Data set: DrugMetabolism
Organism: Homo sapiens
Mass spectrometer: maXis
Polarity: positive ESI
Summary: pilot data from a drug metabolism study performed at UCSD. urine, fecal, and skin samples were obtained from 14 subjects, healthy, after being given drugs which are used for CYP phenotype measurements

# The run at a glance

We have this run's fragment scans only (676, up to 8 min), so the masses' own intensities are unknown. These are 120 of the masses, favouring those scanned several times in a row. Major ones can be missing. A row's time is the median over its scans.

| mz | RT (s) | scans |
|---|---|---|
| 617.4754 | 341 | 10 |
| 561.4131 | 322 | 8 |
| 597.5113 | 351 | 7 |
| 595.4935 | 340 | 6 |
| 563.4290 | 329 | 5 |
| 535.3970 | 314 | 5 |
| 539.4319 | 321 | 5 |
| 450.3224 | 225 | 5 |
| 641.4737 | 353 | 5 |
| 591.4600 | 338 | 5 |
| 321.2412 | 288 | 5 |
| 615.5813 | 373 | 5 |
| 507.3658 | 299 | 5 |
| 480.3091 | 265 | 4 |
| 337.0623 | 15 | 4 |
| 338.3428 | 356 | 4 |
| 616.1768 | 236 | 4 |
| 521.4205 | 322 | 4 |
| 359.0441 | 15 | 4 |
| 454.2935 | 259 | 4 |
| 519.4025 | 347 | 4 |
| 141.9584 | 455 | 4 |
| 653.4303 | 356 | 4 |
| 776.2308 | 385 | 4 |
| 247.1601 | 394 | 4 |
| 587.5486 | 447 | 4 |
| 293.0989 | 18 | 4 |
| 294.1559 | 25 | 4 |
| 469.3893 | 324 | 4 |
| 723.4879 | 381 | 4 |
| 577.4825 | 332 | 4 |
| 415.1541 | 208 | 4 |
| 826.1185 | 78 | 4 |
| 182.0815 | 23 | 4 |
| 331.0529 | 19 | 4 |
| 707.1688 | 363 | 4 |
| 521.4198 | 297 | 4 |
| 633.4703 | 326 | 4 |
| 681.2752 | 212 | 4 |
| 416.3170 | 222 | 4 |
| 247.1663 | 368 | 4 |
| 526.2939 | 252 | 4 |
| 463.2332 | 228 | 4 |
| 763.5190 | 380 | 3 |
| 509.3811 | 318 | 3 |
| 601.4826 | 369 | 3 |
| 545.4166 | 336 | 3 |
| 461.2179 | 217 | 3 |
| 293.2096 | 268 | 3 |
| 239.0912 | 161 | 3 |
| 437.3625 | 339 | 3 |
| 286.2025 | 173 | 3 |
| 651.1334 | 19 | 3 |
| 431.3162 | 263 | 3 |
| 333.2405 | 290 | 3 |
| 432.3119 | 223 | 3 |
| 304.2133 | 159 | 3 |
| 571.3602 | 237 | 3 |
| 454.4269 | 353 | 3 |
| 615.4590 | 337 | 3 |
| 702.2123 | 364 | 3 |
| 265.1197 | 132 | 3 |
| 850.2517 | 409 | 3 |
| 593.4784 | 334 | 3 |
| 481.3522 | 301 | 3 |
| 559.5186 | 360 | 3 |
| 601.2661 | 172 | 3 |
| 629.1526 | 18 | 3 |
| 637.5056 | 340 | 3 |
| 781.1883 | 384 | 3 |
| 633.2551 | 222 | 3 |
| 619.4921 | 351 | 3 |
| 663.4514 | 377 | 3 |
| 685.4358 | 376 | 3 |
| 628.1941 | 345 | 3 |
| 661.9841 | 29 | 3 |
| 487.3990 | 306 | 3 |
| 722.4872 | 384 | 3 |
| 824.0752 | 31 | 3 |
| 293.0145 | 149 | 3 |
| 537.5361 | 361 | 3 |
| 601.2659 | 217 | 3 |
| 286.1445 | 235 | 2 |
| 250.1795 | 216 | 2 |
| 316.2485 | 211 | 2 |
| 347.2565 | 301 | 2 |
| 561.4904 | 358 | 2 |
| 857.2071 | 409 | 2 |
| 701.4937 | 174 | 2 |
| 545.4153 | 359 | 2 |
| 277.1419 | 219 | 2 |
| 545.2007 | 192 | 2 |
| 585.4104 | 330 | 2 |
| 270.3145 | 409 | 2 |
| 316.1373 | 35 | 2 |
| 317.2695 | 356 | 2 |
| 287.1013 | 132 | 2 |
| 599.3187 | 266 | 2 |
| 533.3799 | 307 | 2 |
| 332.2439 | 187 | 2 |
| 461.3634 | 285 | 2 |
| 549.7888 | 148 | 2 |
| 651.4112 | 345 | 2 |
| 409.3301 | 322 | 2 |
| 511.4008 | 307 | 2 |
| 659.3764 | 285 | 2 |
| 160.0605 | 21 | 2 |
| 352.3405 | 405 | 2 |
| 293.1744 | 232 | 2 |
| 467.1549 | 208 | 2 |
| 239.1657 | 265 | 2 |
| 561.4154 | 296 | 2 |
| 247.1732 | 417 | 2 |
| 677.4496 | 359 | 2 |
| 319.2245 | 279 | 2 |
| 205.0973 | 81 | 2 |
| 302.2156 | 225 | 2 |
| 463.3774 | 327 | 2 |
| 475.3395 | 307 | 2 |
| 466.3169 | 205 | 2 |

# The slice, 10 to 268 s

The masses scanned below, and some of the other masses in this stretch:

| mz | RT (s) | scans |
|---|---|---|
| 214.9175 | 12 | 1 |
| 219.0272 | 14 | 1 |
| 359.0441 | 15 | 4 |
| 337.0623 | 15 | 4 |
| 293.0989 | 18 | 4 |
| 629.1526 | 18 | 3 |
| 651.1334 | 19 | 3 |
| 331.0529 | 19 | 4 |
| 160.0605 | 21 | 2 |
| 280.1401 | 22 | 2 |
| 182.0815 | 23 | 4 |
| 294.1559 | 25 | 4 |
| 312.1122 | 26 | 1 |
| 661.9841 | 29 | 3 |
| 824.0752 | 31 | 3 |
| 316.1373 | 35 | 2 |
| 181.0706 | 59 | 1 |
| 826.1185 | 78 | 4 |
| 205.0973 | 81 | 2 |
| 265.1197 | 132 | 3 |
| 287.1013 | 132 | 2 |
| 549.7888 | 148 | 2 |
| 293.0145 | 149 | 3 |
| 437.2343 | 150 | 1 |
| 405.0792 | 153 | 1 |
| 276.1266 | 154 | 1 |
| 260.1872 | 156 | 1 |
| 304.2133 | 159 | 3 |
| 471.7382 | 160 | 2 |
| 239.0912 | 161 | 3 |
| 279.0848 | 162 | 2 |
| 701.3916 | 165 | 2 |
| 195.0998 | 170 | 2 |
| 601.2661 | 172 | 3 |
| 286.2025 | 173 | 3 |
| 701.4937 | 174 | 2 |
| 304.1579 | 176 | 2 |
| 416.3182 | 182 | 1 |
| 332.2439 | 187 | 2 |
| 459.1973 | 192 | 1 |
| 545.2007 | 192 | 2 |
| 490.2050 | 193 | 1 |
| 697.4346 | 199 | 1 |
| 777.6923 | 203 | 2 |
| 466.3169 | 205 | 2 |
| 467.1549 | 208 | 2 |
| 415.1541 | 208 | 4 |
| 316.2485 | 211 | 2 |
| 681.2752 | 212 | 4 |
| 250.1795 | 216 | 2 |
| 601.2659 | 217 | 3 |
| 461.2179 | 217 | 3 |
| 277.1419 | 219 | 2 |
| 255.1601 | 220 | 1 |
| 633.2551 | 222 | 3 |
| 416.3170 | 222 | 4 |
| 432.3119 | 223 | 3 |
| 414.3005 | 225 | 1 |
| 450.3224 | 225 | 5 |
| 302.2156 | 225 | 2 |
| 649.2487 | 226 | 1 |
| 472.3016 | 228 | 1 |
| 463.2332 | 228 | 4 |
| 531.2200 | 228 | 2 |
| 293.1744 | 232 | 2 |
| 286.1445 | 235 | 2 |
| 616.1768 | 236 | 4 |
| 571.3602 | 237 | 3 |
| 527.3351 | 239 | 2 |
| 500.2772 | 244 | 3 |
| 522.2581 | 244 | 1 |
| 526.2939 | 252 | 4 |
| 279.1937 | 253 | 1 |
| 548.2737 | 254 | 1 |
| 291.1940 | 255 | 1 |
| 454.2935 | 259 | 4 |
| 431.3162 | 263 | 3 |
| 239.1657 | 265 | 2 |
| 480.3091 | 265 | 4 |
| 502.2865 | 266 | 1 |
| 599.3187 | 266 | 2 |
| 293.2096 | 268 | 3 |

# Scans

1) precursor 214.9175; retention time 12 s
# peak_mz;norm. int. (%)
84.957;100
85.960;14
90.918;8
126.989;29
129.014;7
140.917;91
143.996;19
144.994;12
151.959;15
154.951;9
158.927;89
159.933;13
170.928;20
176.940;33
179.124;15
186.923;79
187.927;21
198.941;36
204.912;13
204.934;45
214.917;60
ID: Reads as inorganic or metal-containing ion. Confidence 0.80.

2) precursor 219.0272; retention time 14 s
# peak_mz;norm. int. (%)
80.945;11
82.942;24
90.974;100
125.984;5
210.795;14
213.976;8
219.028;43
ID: Reads as inorganic or metal-containing ion. Confidence 0.80.

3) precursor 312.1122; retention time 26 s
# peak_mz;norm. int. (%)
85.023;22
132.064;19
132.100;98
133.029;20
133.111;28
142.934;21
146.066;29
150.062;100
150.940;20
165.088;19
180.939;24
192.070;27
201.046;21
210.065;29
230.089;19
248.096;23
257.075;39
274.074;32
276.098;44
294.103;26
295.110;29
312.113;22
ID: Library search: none. No confident formula. Precursor loses CH2O2 + H2O to 248.096. Low-mass fragments fit 132.064 C5H10NO3+.

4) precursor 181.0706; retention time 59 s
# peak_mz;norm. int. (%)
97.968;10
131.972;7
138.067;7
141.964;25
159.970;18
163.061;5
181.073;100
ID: Composition C7H9N4O2+; not identified further. A better scan would help confirm this.

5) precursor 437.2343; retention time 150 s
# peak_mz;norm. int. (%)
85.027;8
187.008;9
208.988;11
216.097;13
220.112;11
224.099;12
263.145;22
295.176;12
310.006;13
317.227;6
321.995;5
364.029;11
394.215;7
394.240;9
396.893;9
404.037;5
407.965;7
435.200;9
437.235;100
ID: Best ion formula, uncertain: C18H38NaO10+. Another ion of the same compound would help confirm this.

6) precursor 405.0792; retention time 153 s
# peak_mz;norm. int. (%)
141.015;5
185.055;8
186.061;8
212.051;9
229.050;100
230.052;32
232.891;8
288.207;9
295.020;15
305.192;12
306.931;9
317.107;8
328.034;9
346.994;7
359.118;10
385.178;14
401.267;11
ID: Best ion formula, uncertain: C19H17O10+. Another ion of the same compound would help confirm this. Confidence 0.59.
Fragment ions:
  229.050 = C13H9O4+

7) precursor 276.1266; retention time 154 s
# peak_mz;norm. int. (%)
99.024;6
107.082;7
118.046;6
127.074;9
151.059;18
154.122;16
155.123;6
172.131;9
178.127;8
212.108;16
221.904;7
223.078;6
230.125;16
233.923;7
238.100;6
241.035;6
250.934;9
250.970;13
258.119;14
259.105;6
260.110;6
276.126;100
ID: Best ion formula, uncertain: C12H22NO4S+. A better scan would help confirm this.

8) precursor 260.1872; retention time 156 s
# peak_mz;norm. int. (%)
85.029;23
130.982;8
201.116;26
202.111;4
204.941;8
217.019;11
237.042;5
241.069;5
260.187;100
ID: Best ion formula, uncertain: C13H26NO4+. A better scan would help confirm this.

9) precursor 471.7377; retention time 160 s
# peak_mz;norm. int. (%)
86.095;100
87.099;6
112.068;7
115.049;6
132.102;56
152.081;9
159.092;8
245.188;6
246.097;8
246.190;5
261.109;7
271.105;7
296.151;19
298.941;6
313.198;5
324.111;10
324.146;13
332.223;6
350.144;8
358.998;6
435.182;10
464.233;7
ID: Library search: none. No confident formula. Low-mass fragments fit 115.049 C4H7N2O2+, 86.095 C5H12N+. Possible markers: 86.095 (leucine or isoleucine immonium).

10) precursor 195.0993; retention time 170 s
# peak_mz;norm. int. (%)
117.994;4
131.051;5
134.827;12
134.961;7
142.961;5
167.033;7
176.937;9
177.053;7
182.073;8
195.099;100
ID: Best ion formula, uncertain: C11H15O3+. A better scan would help confirm this.

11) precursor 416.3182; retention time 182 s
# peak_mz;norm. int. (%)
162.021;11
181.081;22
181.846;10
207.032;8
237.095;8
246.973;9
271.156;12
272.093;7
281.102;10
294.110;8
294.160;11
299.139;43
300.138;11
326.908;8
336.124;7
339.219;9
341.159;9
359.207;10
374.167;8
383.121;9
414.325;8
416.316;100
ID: Best ion formula, uncertain: C26H42NO3+. A better scan would help confirm this.

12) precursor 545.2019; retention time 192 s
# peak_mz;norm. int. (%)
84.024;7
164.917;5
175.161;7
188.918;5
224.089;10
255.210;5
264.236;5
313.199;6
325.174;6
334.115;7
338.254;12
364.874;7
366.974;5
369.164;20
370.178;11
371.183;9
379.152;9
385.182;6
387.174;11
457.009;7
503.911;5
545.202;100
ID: Best ion formula, uncertain: C26H34NaO11+. A better scan would help confirm this. Confidence 0.74.
Fragment ions:
  255.210 = C19H27+
  325.174 = C19H26NaO3+
  369.164 = C20H26NaO5+
  387.174 = C20H28NaO6+
  545.202 = precursor

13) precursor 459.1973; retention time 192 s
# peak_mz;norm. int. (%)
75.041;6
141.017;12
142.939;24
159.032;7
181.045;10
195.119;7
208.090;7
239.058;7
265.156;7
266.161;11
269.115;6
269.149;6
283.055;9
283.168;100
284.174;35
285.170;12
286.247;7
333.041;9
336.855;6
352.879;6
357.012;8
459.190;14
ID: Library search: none. No confident formula.

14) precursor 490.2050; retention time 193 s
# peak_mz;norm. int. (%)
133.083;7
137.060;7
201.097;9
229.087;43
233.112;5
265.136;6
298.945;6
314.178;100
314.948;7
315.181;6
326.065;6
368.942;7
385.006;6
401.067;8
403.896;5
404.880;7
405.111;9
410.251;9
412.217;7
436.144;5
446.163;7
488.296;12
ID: Best ion formula, uncertain: C25H32NO9+. A better scan would help confirm this.

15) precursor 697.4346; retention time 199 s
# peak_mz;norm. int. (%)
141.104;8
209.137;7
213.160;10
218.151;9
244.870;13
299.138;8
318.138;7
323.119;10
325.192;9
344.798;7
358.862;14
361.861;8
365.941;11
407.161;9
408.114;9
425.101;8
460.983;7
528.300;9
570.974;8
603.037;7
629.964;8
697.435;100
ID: Best ion formula, uncertain: C38H62N2NaO8+. Another ion of the same compound would help confirm this.

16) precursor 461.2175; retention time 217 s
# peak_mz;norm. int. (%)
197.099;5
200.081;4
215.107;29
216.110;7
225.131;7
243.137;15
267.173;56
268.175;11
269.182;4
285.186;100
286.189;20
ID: Ion C25H33O8+, likely [M+H]+ of C25H32O8; structure open. Confidence 0.84.
Fragment ions:
  197.099 = C7H17O6+
  215.107 = C14H15O2+
  225.131 = C9H21O6+
  243.137 = C16H19O2+
  267.173 = C19H23O+
  285.186 = C19H25O2+

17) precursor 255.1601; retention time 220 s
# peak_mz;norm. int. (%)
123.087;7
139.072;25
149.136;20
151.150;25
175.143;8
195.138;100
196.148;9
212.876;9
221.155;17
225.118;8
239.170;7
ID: Ion C14H23O4+, likely [M+H]+ of C14H22O4; structure open. A better scan would help confirm this. Confidence 0.84.
Fragment ions:
  195.138 = C12H19O2+ (C2H4O2 lost)

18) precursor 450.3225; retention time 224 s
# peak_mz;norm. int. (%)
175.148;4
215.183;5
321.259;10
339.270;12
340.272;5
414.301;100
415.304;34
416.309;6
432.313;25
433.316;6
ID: Putatively Glycoursodeoxycholic acid (C26H43NO5, [M+H]+): CC(CCC(=O)NCC(=O)O)C1CCC2C3C(O)CC4CC(O)CCC4(C)C3CCC12C The isomer Glycohyodeoxycholic acid (CC(CCC(=O)NCC(=O)O)C1CCC2C3CC(O)C4CC(O)CCC4(C)C3CCC12C) fits about as well. Compound class: Steroids and steroid derivatives.
Fragment ions:
  175.148 = C13H19+
  339.270 = C24H35O+
  414.301 = C26H40NO3+ (2 H2O lost)
  432.313 = C26H42NO4+ (H2O lost)

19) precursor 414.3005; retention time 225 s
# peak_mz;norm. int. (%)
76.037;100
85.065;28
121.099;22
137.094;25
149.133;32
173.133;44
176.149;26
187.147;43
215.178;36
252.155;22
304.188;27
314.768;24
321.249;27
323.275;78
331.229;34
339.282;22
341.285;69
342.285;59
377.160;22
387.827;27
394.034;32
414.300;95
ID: Composition C26H40NO3+; not identified further. A better scan would help confirm this.

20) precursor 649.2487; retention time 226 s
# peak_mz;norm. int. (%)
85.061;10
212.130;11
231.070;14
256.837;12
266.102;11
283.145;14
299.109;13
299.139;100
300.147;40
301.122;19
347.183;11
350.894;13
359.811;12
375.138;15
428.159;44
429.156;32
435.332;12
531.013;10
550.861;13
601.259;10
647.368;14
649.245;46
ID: Best ion formula, uncertain: C36H38N2NaO8+. A better scan would help confirm this. Confidence 0.79.
Fragment ions:
  266.102 = C13H16NO5+
  649.245 = precursor

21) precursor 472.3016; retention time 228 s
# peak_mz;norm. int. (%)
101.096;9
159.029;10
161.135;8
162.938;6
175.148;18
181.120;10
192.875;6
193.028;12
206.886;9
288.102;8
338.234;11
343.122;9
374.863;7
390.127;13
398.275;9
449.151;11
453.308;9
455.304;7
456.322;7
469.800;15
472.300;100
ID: Appears at about the same time as scan 18, and the two masses fit one molecule, C26H43NO5, as [M+H]+ there and [M+Na]+ here. That would make the ion C26H43NNaO5+.

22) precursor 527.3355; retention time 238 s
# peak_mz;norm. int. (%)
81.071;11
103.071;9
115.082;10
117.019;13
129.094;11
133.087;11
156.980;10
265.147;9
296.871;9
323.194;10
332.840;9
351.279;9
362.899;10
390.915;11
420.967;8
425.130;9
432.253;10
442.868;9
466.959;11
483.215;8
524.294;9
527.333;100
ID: Best ion formula, uncertain: C30H48NaO6+. Another ion of the same compound would help confirm this.

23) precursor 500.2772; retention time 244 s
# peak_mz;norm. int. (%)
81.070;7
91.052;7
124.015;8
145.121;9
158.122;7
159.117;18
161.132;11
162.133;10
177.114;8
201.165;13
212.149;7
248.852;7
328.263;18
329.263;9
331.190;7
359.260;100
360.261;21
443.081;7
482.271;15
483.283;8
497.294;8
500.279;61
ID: LPE 20:5, C25H42NO7P, [M+H]+; lysophosphatidylethanolamine by its class-specific fragments.
Fragment ions:
  81.070 = C6H9+
  91.052 = C7H7+
  124.015 = C2H7NO3P+
  145.121 = C8H17O2+
  159.117 = C12H15+
  161.132 = C12H17+
  328.263 = C22H34NO+
  359.260 = C23H35O3+
  500.279 = precursor

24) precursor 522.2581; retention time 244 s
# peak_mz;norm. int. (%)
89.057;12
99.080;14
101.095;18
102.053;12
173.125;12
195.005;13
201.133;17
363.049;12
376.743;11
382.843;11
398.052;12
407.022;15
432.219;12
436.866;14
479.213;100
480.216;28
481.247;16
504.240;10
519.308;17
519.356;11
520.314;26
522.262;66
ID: Appears at about the same time as scan 23, and the two masses fit one molecule, C25H42NO7P, as [M+H]+ there and [M+Na]+ here. So this ion is probably C25H42NNaO7P+.

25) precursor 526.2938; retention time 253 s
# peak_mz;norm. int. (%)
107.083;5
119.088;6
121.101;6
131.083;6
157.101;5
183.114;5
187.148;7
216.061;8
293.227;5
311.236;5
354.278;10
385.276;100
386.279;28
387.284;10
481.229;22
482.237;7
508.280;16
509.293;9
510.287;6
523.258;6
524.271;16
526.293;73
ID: Fragments are those of a lysophosphatidylethanolamine. Mass fits LPE 22:6, C27H44NO7P, as [M+H]+. Double-bond position and branching are not determined.
Fragment ions:
  107.083 = C8H11+
  121.101 = C9H13+
  157.101 = C12H13+
  183.114 = C7H20O3P+
  187.148 = C14H19+
  216.061 = C5H15NO6P+
  293.227 = C22H29+
  481.229 = C25H38O7P+ (C2H7N lost)
  508.280 = C27H43NO6P+ (H2O lost)
  526.293 = precursor

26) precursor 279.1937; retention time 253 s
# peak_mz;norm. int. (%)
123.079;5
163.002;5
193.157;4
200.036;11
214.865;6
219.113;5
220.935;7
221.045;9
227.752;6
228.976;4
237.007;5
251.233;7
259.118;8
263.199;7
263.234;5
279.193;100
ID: Best ion formula, uncertain: C15H28NaO3+. Another ion of the same compound would help confirm this.

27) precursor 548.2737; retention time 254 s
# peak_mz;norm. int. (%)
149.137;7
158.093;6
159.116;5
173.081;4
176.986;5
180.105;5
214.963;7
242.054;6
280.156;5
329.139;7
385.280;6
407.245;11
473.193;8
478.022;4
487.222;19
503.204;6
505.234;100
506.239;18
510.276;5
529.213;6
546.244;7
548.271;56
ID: Comes out with scan 25, and the two masses fit one molecule, C27H44NO7P, as [M+H]+ there and [M+Na]+ here. Tentatively the lipid LPE 22:6 (C27H44NO7P, [M+Na]+). A better scan would help confirm this. Confidence 0.58.
Fragment ions:
  158.093 = C9H13NNa+
  159.116 = C12H15+
  173.081 = C8H13O4+
  242.054 = C8H14NNaO4P+
  487.222 = C25H37NaO6P+ (C2H7NO lost)
  505.234 = C25H39NaO7P+ (C2H5N lost)
  548.271 = precursor

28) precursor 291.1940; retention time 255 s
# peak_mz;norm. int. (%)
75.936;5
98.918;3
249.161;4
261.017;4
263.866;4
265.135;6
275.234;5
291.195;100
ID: Best ion formula, uncertain: C18H27O3+. A better scan would help confirm this.

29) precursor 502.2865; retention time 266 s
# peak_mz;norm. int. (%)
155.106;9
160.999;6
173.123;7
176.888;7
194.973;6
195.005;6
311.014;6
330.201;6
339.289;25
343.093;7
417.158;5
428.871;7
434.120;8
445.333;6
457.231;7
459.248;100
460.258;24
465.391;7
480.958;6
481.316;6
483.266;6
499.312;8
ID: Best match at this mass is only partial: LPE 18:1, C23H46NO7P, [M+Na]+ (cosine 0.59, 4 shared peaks). No confident formula.

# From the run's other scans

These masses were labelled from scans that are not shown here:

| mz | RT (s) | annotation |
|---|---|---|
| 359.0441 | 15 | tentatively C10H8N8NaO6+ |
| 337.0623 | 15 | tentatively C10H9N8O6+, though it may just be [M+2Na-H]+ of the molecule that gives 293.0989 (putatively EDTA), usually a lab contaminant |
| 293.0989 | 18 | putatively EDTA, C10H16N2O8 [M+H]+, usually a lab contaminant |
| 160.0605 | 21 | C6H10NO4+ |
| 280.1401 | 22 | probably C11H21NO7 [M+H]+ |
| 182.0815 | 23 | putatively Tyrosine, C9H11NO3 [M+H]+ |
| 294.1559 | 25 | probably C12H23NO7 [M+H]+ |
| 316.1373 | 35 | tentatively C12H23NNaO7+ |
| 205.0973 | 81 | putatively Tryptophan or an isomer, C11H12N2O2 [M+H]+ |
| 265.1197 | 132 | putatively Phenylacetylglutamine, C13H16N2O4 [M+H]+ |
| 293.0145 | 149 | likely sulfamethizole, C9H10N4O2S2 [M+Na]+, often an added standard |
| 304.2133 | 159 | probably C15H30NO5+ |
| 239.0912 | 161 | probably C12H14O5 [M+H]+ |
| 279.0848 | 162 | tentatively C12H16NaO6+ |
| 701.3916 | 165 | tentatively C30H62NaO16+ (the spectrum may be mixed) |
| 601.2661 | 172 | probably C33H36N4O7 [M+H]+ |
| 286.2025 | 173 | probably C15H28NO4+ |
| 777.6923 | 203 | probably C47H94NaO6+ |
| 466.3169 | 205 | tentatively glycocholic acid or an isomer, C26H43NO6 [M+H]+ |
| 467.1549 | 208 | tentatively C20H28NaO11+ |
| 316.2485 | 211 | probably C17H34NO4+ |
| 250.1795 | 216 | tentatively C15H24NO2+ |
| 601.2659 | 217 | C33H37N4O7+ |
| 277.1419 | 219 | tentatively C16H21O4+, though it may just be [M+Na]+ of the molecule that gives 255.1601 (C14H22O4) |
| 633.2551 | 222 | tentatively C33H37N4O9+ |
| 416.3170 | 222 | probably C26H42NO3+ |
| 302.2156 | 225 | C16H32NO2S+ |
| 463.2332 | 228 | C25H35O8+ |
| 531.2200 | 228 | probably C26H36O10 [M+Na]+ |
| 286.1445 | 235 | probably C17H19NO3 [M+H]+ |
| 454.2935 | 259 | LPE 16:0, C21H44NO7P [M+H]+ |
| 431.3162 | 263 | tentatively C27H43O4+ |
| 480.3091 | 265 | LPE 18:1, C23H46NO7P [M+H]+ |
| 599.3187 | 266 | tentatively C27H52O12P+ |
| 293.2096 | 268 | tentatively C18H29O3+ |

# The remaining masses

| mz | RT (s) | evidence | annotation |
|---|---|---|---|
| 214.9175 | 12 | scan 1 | probably an inorganic or metal-containing ion |
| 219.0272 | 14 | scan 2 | probably an inorganic or metal-containing ion |
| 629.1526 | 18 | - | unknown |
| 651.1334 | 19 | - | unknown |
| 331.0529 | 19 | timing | probably [M+K]+ of the molecule that gives 293.0989 (putatively EDTA), usually a lab contaminant |
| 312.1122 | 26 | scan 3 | unknown |
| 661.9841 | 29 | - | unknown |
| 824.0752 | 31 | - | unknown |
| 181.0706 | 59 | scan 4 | probably C7H9N4O2+ |
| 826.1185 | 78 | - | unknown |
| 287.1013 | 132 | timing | probably [M+Na]+ of the molecule that gives 265.1197 (putatively Phenylacetylglutamine) |
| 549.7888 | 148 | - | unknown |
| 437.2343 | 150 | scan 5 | tentatively C18H38NaO10+ |
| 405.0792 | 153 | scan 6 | tentatively C19H17O10+ |
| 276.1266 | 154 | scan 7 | tentatively C12H22NO4S+ |
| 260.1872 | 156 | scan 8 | tentatively C13H26NO4+ |
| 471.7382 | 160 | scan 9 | unknown |
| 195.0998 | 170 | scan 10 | tentatively C11H15O3+ |
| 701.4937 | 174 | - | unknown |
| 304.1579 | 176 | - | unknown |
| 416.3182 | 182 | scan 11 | tentatively C26H42NO3+ |
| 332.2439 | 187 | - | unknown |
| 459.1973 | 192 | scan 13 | unknown |
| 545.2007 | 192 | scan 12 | tentatively C26H34NaO11+ |
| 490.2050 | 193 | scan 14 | tentatively C25H32NO9+ |
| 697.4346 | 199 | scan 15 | tentatively C38H62N2NaO8+ |
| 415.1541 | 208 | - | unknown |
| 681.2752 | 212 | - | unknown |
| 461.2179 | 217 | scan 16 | probably C25H32O8 [M+H]+ |
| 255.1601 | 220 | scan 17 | probably C14H22O4 [M+H]+ |
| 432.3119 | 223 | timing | probably [M+H-H2O]+ of the molecule that gives 450.3224 (putatively Glycoursodeoxycholic acid or an isomer) |
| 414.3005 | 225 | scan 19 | probably C26H40NO3+ |
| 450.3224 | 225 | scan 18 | putatively Glycoursodeoxycholic acid or an isomer, C26H43NO5 [M+H]+ |
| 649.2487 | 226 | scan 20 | tentatively C36H38N2NaO8+ |
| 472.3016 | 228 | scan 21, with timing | probably [M+Na]+ of the molecule that gives 450.3224 (putatively Glycoursodeoxycholic acid or an isomer) |
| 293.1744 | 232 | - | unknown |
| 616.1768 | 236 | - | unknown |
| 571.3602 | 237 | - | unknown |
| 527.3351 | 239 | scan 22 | tentatively C30H48NaO6+ |
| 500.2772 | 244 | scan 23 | LPE 20:5, C25H42NO7P [M+H]+ |
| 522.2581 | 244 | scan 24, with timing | probably [M+Na]+ of the molecule that gives 500.2772 (LPE 20:5) |
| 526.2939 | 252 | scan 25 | LPE 22:6, C27H44NO7P [M+H]+ |
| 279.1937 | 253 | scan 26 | tentatively C15H28NaO3+ |
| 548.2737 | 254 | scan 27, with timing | probably [M+Na]+ of the molecule that gives 526.2939 (LPE 22:6) |
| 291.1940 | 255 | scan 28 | tentatively C18H27O3+ |
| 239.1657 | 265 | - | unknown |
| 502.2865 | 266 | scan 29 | unknown |

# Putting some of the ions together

- At 18 s, 2 masses probably come from one molecule, putatively EDTA (C10H16N2O8), usually a lab contaminant: 293.0989 [M+H]+ and 331.0529 [M+K]+.
- At 132 s, 2 masses probably come from one molecule, putatively Phenylacetylglutamine (C13H16N2O4): 265.1197 [M+H]+ and 287.1013 [M+Na]+.
- At 225 s, 3 masses probably come from one molecule, putatively Glycoursodeoxycholic acid or an isomer (C26H43NO5): 450.3224 [M+H]+, 472.3016 [M+Na]+ and 432.3119 [M+H-H2O]+.
- At 244 s, 2 masses probably come from one molecule, LPE 20:5 (C25H42NO7P): 500.2772 [M+H]+ and 522.2581 [M+Na]+.
- At 252 s, 2 masses probably come from one molecule, LPE 22:6 (C27H44NO7P): 526.2939 [M+H]+ and 548.2737 [M+Na]+.